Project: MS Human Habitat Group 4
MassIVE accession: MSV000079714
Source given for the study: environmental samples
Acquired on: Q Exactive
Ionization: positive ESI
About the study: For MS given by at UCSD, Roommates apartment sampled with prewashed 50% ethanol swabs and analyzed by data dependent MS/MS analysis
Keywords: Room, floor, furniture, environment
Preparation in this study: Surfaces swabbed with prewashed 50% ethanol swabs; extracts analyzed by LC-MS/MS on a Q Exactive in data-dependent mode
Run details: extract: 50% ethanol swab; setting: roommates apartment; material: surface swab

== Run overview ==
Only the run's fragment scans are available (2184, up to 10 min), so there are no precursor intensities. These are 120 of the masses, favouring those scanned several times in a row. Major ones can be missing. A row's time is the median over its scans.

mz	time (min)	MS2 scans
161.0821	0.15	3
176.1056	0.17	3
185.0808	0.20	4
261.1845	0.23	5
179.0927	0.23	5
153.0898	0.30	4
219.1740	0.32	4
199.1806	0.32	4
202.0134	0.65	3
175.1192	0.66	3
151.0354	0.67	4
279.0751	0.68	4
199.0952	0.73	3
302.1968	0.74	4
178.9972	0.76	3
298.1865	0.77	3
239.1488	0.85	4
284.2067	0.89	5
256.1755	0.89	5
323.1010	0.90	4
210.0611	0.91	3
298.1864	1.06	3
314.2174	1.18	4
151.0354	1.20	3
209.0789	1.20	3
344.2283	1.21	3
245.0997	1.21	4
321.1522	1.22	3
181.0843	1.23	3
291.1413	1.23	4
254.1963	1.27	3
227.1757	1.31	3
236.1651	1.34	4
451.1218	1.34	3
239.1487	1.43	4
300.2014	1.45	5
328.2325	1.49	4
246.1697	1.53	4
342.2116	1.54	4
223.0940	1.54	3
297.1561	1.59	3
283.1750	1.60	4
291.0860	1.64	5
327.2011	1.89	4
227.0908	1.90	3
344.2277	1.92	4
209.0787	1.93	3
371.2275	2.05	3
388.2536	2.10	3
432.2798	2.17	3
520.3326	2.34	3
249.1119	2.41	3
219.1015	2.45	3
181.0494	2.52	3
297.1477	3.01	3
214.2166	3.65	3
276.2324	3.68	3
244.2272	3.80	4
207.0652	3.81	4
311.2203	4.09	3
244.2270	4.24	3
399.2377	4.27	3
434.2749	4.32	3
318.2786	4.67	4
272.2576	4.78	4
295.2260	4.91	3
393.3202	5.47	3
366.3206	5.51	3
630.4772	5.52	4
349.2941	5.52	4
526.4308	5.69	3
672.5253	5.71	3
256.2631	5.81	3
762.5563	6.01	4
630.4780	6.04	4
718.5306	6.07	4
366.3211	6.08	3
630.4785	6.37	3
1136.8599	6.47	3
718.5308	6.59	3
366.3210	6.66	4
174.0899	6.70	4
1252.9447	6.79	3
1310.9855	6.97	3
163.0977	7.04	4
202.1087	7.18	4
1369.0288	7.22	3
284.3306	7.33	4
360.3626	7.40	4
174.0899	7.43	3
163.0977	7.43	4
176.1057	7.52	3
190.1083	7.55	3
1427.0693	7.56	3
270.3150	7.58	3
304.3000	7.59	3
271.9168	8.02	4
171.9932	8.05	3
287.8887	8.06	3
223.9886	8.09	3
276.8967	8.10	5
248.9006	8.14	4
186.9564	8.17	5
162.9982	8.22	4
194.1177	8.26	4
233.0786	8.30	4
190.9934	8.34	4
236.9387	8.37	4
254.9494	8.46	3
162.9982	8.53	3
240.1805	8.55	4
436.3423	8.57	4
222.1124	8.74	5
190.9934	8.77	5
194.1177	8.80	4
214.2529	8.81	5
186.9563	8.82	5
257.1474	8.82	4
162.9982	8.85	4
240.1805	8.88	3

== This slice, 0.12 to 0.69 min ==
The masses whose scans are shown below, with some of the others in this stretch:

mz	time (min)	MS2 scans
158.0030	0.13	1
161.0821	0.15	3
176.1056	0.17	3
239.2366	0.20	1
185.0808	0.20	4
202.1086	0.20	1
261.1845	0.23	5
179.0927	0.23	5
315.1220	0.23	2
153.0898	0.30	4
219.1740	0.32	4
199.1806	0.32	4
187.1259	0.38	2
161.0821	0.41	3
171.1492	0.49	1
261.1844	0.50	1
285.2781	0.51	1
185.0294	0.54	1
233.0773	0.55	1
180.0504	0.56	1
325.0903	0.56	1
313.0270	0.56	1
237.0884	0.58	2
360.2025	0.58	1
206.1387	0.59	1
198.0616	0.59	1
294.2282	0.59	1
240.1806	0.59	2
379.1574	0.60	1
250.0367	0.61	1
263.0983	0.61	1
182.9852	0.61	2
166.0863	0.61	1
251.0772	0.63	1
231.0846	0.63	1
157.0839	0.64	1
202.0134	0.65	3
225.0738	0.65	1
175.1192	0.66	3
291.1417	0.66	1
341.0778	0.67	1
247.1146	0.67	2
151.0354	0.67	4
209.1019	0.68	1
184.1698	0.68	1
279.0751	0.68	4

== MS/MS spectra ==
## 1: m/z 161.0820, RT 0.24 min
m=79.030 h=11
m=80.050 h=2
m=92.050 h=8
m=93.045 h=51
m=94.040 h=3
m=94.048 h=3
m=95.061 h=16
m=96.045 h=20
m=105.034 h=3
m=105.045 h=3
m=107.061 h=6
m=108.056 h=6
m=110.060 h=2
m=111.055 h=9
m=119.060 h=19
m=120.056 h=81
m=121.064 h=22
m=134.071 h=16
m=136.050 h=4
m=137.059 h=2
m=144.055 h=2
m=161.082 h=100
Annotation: Ion formula C8H9N4+; adduct and structure open.
Fragment ions:
  m/z 161.082 precursor
  m/z 134.071 C7H8N3+ (HCN lost)
  m/z 121.064 C6H7N3+•
  m/z 120.056 C6H6N3+ (C2H3N lost)
  m/z 119.060 C7H7N2+ (CH2N2 lost)
  m/z 108.056 C5H6N3+ (C3H3N lost)
  m/z 107.061 C6H7N2+ (C2H2N2 lost)
  m/z 95.061 C5H7N2+ (C3H2N2 lost)
  m/z 93.045 C5H5N2+ (C3H4N2 lost)
  m/z 92.050 C6H6N+ (C2H3N3 lost)
  m/z 79.030 C4H3N2+ (C4H6N2 lost)

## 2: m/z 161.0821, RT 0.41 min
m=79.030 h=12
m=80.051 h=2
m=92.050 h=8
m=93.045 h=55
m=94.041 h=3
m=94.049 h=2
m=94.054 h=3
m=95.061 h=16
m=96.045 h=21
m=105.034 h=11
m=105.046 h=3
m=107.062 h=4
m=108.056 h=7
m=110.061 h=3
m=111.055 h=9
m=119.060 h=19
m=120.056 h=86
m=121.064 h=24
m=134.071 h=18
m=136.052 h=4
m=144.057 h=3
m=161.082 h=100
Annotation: Ion formula C8H9N4+; adduct and structure open.
Fragment ions:
  m/z 161.082 precursor
  m/z 134.071 C7H8N3+ (HCN lost)
  m/z 121.064 C6H7N3+•
  m/z 120.056 C6H6N3+ (C2H3N lost)
  m/z 119.060 C7H7N2+ (CH2N2 lost)
  m/z 108.056 C5H6N3+ (C3H3N lost)
  m/z 95.061 C5H7N2+ (C3H2N2 lost)
  m/z 93.045 C5H5N2+ (C3H4N2 lost)
  m/z 92.050 C6H6N+ (C2H3N3 lost)
  m/z 79.030 C4H3N2+ (C4H6N2 lost)

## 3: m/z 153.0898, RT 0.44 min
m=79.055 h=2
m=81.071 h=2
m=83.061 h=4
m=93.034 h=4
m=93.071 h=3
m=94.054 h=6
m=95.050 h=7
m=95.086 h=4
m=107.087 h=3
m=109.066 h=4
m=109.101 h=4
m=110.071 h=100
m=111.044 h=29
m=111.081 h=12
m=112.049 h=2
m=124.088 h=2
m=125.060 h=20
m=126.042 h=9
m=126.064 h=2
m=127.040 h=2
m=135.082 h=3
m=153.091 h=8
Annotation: Ion C9H13O2+, likely [M+H]+ of C9H12O2; structure open.

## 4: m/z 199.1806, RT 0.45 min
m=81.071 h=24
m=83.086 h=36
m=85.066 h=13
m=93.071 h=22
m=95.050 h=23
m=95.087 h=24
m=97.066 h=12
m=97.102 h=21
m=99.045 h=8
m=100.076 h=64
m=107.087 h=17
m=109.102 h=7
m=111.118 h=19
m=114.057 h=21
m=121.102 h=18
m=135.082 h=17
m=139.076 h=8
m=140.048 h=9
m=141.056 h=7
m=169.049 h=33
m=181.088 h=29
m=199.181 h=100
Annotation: Ion formula probably C11H23N2O+. This scan alone may not settle the call.

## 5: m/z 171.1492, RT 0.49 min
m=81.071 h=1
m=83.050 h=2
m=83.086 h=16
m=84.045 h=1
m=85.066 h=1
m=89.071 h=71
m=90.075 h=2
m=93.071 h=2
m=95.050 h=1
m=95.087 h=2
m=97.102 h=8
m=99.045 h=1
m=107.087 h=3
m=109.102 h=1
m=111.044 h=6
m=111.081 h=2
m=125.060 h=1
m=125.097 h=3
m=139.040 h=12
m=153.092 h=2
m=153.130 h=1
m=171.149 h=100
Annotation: Ion C9H19N2O+, likely [M+H]+ of C9H18N2O; structure open.
Fragment ions:
  m/z 171.149 precursor
  m/z 97.102 C7H13+ (C2H6N2O lost)
  m/z 89.071 C3H9N2O+ (C6H10 lost)
  m/z 83.086 C6H11+ (C3H8N2O lost)
Structure candidates for C9H18N2O [M+H]+, most likely first:
  3-Cyclohexyl-1,1-dimethylurea, CN(C)C(=O)NC1CCCCC1, p=25%
  1-Cyclohexyl-3-ethylurea, CCNC(=O)NC1CCCCC1, p=5%
  not listed, p=70%

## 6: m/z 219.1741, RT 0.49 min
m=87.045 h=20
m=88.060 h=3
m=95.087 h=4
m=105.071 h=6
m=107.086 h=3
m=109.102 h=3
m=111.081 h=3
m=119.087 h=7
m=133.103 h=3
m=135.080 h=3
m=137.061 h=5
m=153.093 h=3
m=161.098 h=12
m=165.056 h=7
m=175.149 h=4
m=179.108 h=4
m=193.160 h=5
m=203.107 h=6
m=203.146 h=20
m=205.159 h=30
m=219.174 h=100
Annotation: Ion formula probably C15H23O+.

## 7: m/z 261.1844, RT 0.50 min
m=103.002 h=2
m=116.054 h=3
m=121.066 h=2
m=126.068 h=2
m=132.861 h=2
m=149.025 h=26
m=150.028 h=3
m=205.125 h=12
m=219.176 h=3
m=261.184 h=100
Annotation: Ion formula probably C17H25O2+. This spectrum alone may not be enough to confirm it.

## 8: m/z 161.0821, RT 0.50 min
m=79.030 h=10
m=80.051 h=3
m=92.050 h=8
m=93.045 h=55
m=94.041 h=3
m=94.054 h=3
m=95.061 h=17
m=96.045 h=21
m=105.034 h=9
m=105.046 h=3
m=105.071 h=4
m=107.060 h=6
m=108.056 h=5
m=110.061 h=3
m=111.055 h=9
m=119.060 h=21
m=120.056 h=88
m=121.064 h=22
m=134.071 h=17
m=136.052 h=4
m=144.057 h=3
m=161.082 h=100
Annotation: Ion formula C8H9N4+; adduct and structure open.
Fragment ions:
  m/z 161.082 precursor
  m/z 134.071 C7H8N3+ (HCN lost)
  m/z 120.056 C6H6N3+ (C2H3N lost)
  m/z 119.060 C7H7N2+ (CH2N2 lost)
  m/z 108.056 C5H6N3+ (C3H3N lost)
  m/z 107.060 C6H7N2+ (C2H2N2 lost)
  m/z 95.061 C5H7N2+ (C3H2N2 lost)
  m/z 93.045 C5H5N2+ (C3H4N2 lost)
  m/z 92.050 C6H6N+ (C2H3N3 lost)
  m/z 79.030 C4H3N2+ (C4H6N2 lost)

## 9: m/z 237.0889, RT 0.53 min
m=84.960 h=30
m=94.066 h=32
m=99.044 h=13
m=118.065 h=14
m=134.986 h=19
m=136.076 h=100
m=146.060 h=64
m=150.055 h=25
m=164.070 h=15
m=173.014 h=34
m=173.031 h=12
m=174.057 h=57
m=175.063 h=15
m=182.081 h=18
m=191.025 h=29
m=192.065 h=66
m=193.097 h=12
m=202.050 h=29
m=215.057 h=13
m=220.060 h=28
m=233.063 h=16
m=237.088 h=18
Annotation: [M+H]+ of C11H12N2O4; a weak lead is Formylkynurenine, NC(CC(=O)c1ccccc1NC=O)C(=O)O or something close to it.
Fragment ions:
  m/z 237.088 precursor
  m/z 220.060 C11H10NO4+ (NH3 lost)
  m/z 202.050 C11H8NO3+ (H2O + NH3 lost)
  m/z 193.097 C10H13N2O2+ (CO2 lost)
  m/z 192.065 C10H10NO3+ (CH3NO lost)
  m/z 182.081 C9H12NO3+ (C2HNO lost)
  m/z 164.070 C9H10NO2+ (C2H3NO2 lost)
  m/z 150.055 C8H8NO2+ (C3H5NO2 lost)
  m/z 146.060 C9H8NO+ (C2H5NO3 lost)
  m/z 136.076 C8H10NO+
  m/z 118.065 C8H8N+
  m/z 99.044 C5H7O2+
  m/z 94.066 C6H8N+
Structure candidates for C11H12N2O4 [M+H]+, most likely first:
  Formylkynurenine, NC(CC(=O)c1ccccc1NC=O)C(=O)O, p=20%
  not listed, p=80%

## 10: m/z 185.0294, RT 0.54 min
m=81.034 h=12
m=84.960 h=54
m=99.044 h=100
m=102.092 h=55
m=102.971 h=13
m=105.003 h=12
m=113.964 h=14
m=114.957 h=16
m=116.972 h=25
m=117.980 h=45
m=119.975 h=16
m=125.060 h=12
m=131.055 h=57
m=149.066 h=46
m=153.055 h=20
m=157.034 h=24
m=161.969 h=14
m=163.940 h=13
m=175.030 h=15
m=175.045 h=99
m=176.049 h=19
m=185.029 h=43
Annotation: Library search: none. No confident formula. Mass differences fit CO to 157.034.

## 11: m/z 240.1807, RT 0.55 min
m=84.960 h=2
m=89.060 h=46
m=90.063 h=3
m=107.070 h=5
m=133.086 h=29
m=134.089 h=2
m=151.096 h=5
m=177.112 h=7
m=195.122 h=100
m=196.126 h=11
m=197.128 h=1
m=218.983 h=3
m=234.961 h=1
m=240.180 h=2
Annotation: [M+NH4]+ of C10H22O5, probably 3,6,9,12-Tetraoxatetradecan-1-ol, CCOCCOCCOCCOCCO. Likely class: Organooxygen compounds.
Fragment ions:
  m/z 240.180 precursor
  m/z 195.122 C8H19O5+ (C2H7N lost)
  m/z 177.112 C8H17O4+
  m/z 151.096 C6H15O4+ from *OCCOCCOCCO
  m/z 107.070 C4H11O3+ from *OCCOCCO
  m/z 89.060 C4H9O2+
Structure candidates for C10H22O5 [M+NH4]+, most likely first:
  3,6,9,12-Tetraoxatetradecan-1-ol, CCOCCOCCOCCOCCO, p=73%
  not listed, p=27%

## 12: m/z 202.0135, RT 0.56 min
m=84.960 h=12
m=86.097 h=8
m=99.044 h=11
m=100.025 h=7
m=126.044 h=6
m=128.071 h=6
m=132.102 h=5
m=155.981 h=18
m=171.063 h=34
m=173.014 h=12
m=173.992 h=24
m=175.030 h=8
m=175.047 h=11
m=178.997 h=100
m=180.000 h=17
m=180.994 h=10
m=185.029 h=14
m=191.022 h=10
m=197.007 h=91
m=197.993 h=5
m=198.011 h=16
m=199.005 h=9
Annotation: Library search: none. No confident formula.

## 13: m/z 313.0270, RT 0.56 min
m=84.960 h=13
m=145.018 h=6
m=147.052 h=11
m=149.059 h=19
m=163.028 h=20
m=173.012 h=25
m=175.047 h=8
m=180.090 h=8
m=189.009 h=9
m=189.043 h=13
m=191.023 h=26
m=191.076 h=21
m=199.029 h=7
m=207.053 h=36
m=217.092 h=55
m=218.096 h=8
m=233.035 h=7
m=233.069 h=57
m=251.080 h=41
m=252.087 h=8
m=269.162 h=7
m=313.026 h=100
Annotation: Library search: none. No confident formula. Mass differences fit SO3 to 233.069.

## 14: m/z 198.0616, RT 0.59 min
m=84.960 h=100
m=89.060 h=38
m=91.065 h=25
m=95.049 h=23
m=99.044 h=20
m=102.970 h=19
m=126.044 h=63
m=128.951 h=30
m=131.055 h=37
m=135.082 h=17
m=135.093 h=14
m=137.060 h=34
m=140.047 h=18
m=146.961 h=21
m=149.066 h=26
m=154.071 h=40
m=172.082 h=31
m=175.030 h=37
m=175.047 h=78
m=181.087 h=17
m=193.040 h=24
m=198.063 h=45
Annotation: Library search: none. No confident formula. Mass differences fit CO2 to 154.071.

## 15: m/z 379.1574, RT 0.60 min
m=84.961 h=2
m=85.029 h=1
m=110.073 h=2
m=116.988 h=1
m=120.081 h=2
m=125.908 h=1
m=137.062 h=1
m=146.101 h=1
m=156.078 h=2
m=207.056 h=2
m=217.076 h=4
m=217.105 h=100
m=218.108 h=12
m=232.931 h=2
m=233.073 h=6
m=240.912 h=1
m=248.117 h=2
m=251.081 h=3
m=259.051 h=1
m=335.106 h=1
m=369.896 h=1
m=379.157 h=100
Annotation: Ion C14H28NaO10+, likely [M+Na]+ of C14H28O10; structure open.
Fragment ions:
  m/z 379.157 precursor
  m/z 217.105 C8H18NaO5+
Structure candidates for C14H28O10 [M+Na]+, most likely first:
  OCCOCCOCCOCCOC1OC(CO)C(O)C(O)C1O, p=48%
  not listed, p=52%

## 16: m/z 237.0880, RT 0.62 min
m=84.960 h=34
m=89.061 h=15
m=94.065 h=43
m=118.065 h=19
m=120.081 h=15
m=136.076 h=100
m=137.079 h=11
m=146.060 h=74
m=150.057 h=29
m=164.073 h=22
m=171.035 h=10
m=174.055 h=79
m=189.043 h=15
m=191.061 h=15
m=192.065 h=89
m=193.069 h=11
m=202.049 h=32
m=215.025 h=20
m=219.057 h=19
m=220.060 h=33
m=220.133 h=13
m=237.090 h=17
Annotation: Reads as calcium adduct ion (CaC7H19NO5+).

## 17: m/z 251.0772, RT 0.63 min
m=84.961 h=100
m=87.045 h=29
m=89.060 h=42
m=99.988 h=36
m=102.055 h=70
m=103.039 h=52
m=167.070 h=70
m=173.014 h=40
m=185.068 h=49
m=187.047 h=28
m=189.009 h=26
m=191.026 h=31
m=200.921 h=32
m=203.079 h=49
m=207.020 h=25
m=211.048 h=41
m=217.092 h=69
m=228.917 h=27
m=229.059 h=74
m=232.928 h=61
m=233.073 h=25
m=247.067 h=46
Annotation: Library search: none. No confident formula. Low-mass fragments fit 103.039 C4H7O3+, 102.055 C4H8NO2+, 89.060 C4H9O2+.

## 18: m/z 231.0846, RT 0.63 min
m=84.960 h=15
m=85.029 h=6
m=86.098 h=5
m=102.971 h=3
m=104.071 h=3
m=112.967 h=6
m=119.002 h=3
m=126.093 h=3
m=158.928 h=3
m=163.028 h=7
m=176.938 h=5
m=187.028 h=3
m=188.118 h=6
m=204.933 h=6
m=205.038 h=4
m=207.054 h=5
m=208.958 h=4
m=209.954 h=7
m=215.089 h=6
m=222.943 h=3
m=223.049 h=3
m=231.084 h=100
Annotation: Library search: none. No confident formula.

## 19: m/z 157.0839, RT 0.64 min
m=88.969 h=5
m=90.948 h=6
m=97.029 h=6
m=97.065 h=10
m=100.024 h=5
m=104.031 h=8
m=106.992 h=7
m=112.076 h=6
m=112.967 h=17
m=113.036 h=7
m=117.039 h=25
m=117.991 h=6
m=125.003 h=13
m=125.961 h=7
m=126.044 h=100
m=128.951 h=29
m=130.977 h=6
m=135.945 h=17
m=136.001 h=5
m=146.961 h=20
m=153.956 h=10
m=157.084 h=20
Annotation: Ion formula probably C6H14NaO3+. This spectrum alone may not be enough to confirm it. Much of the strong signal is not assigned to this ion.

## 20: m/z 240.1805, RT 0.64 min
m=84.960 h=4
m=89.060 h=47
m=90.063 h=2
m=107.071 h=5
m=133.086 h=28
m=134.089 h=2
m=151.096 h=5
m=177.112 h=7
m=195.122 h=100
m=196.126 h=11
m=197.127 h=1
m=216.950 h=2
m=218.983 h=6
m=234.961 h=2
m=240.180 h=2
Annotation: [M+NH4]+ of C10H22O5, probably 3,6,9,12-Tetraoxatetradecan-1-ol, CCOCCOCCOCCOCCO. Likely class: Organooxygen compounds.
Fragment ions:
  m/z 240.180 precursor
  m/z 195.122 C8H19O5+ (C2H7N lost)
  m/z 177.112 C8H17O4+
  m/z 151.096 C6H15O4+ from *OCCOCCOCCO
  m/z 107.071 C4H11O3+ from *OCCOCCO
  m/z 89.060 C4H9O2+
Structure candidates for C10H22O5 [M+NH4]+, most likely first:
  3,6,9,12-Tetraoxatetradecan-1-ol, CCOCCOCCOCCOCCO, p=73%
  not listed, p=27%

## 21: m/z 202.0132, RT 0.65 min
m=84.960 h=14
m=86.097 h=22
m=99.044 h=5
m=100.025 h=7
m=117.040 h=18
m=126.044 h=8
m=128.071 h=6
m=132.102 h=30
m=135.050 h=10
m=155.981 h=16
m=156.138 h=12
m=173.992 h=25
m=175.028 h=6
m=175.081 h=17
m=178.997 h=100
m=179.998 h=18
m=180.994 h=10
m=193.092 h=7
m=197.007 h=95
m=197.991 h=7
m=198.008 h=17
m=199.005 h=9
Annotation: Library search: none. No confident formula.

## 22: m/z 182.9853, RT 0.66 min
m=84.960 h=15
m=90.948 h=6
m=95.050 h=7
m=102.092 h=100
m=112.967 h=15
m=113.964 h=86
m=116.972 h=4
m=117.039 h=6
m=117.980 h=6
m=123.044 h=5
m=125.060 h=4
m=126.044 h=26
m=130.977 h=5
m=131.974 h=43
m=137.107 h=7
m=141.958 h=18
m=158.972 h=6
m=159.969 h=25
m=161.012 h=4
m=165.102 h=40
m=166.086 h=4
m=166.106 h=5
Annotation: Reads as iron adduct ion (FeC5H7N2O2+).

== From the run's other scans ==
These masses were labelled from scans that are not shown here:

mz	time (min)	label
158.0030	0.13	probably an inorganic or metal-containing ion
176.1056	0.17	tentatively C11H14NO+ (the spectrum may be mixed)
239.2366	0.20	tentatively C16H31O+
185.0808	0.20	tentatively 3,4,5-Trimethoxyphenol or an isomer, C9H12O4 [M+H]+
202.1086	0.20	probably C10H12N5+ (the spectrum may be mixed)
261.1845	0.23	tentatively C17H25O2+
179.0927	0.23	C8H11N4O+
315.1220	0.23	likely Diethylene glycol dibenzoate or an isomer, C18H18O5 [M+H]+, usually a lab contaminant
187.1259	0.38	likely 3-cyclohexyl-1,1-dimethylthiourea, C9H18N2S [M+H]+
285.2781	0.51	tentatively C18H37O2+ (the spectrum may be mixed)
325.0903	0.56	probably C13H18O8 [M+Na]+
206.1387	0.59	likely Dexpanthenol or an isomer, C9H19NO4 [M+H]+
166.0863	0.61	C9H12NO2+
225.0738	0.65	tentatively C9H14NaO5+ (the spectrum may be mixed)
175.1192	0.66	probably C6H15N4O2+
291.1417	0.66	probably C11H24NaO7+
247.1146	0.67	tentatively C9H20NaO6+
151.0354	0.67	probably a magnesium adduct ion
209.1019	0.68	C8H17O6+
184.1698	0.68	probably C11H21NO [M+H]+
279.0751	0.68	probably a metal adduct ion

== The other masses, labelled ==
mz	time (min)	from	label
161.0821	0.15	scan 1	C8H9N4+
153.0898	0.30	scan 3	probably C9H12O2 [M+H]+
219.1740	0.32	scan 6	tentatively C15H23O+
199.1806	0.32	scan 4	tentatively C11H23N2O+
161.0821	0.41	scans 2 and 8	C8H9N4+
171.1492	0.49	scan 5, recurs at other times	probably C9H18N2O [M+H]+ (perhaps background, or a peak's tail)
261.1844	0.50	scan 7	tentatively C17H25O2+
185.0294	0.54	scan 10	unassigned
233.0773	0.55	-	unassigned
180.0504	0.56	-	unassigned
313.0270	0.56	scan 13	unassigned
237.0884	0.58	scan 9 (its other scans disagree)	tentatively Formylkynurenine or an isomer, C11H12N2O4 [M+H]+
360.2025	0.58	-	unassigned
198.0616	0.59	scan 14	unassigned
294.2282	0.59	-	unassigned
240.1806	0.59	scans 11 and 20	likely 3,6,9,12-Tetraoxatetradecan-1-ol, C10H22O5 [M+NH4]+, usually a lab contaminant
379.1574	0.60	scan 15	probably C14H28O10 [M+Na]+
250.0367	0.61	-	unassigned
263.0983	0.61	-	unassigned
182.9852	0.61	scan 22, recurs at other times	probably an iron adduct ion (perhaps background, or a peak's tail)
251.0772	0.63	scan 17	unassigned
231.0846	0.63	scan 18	unassigned
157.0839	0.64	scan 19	tentatively C6H14NaO3+ (the spectrum may be mixed)
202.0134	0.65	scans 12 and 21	unassigned
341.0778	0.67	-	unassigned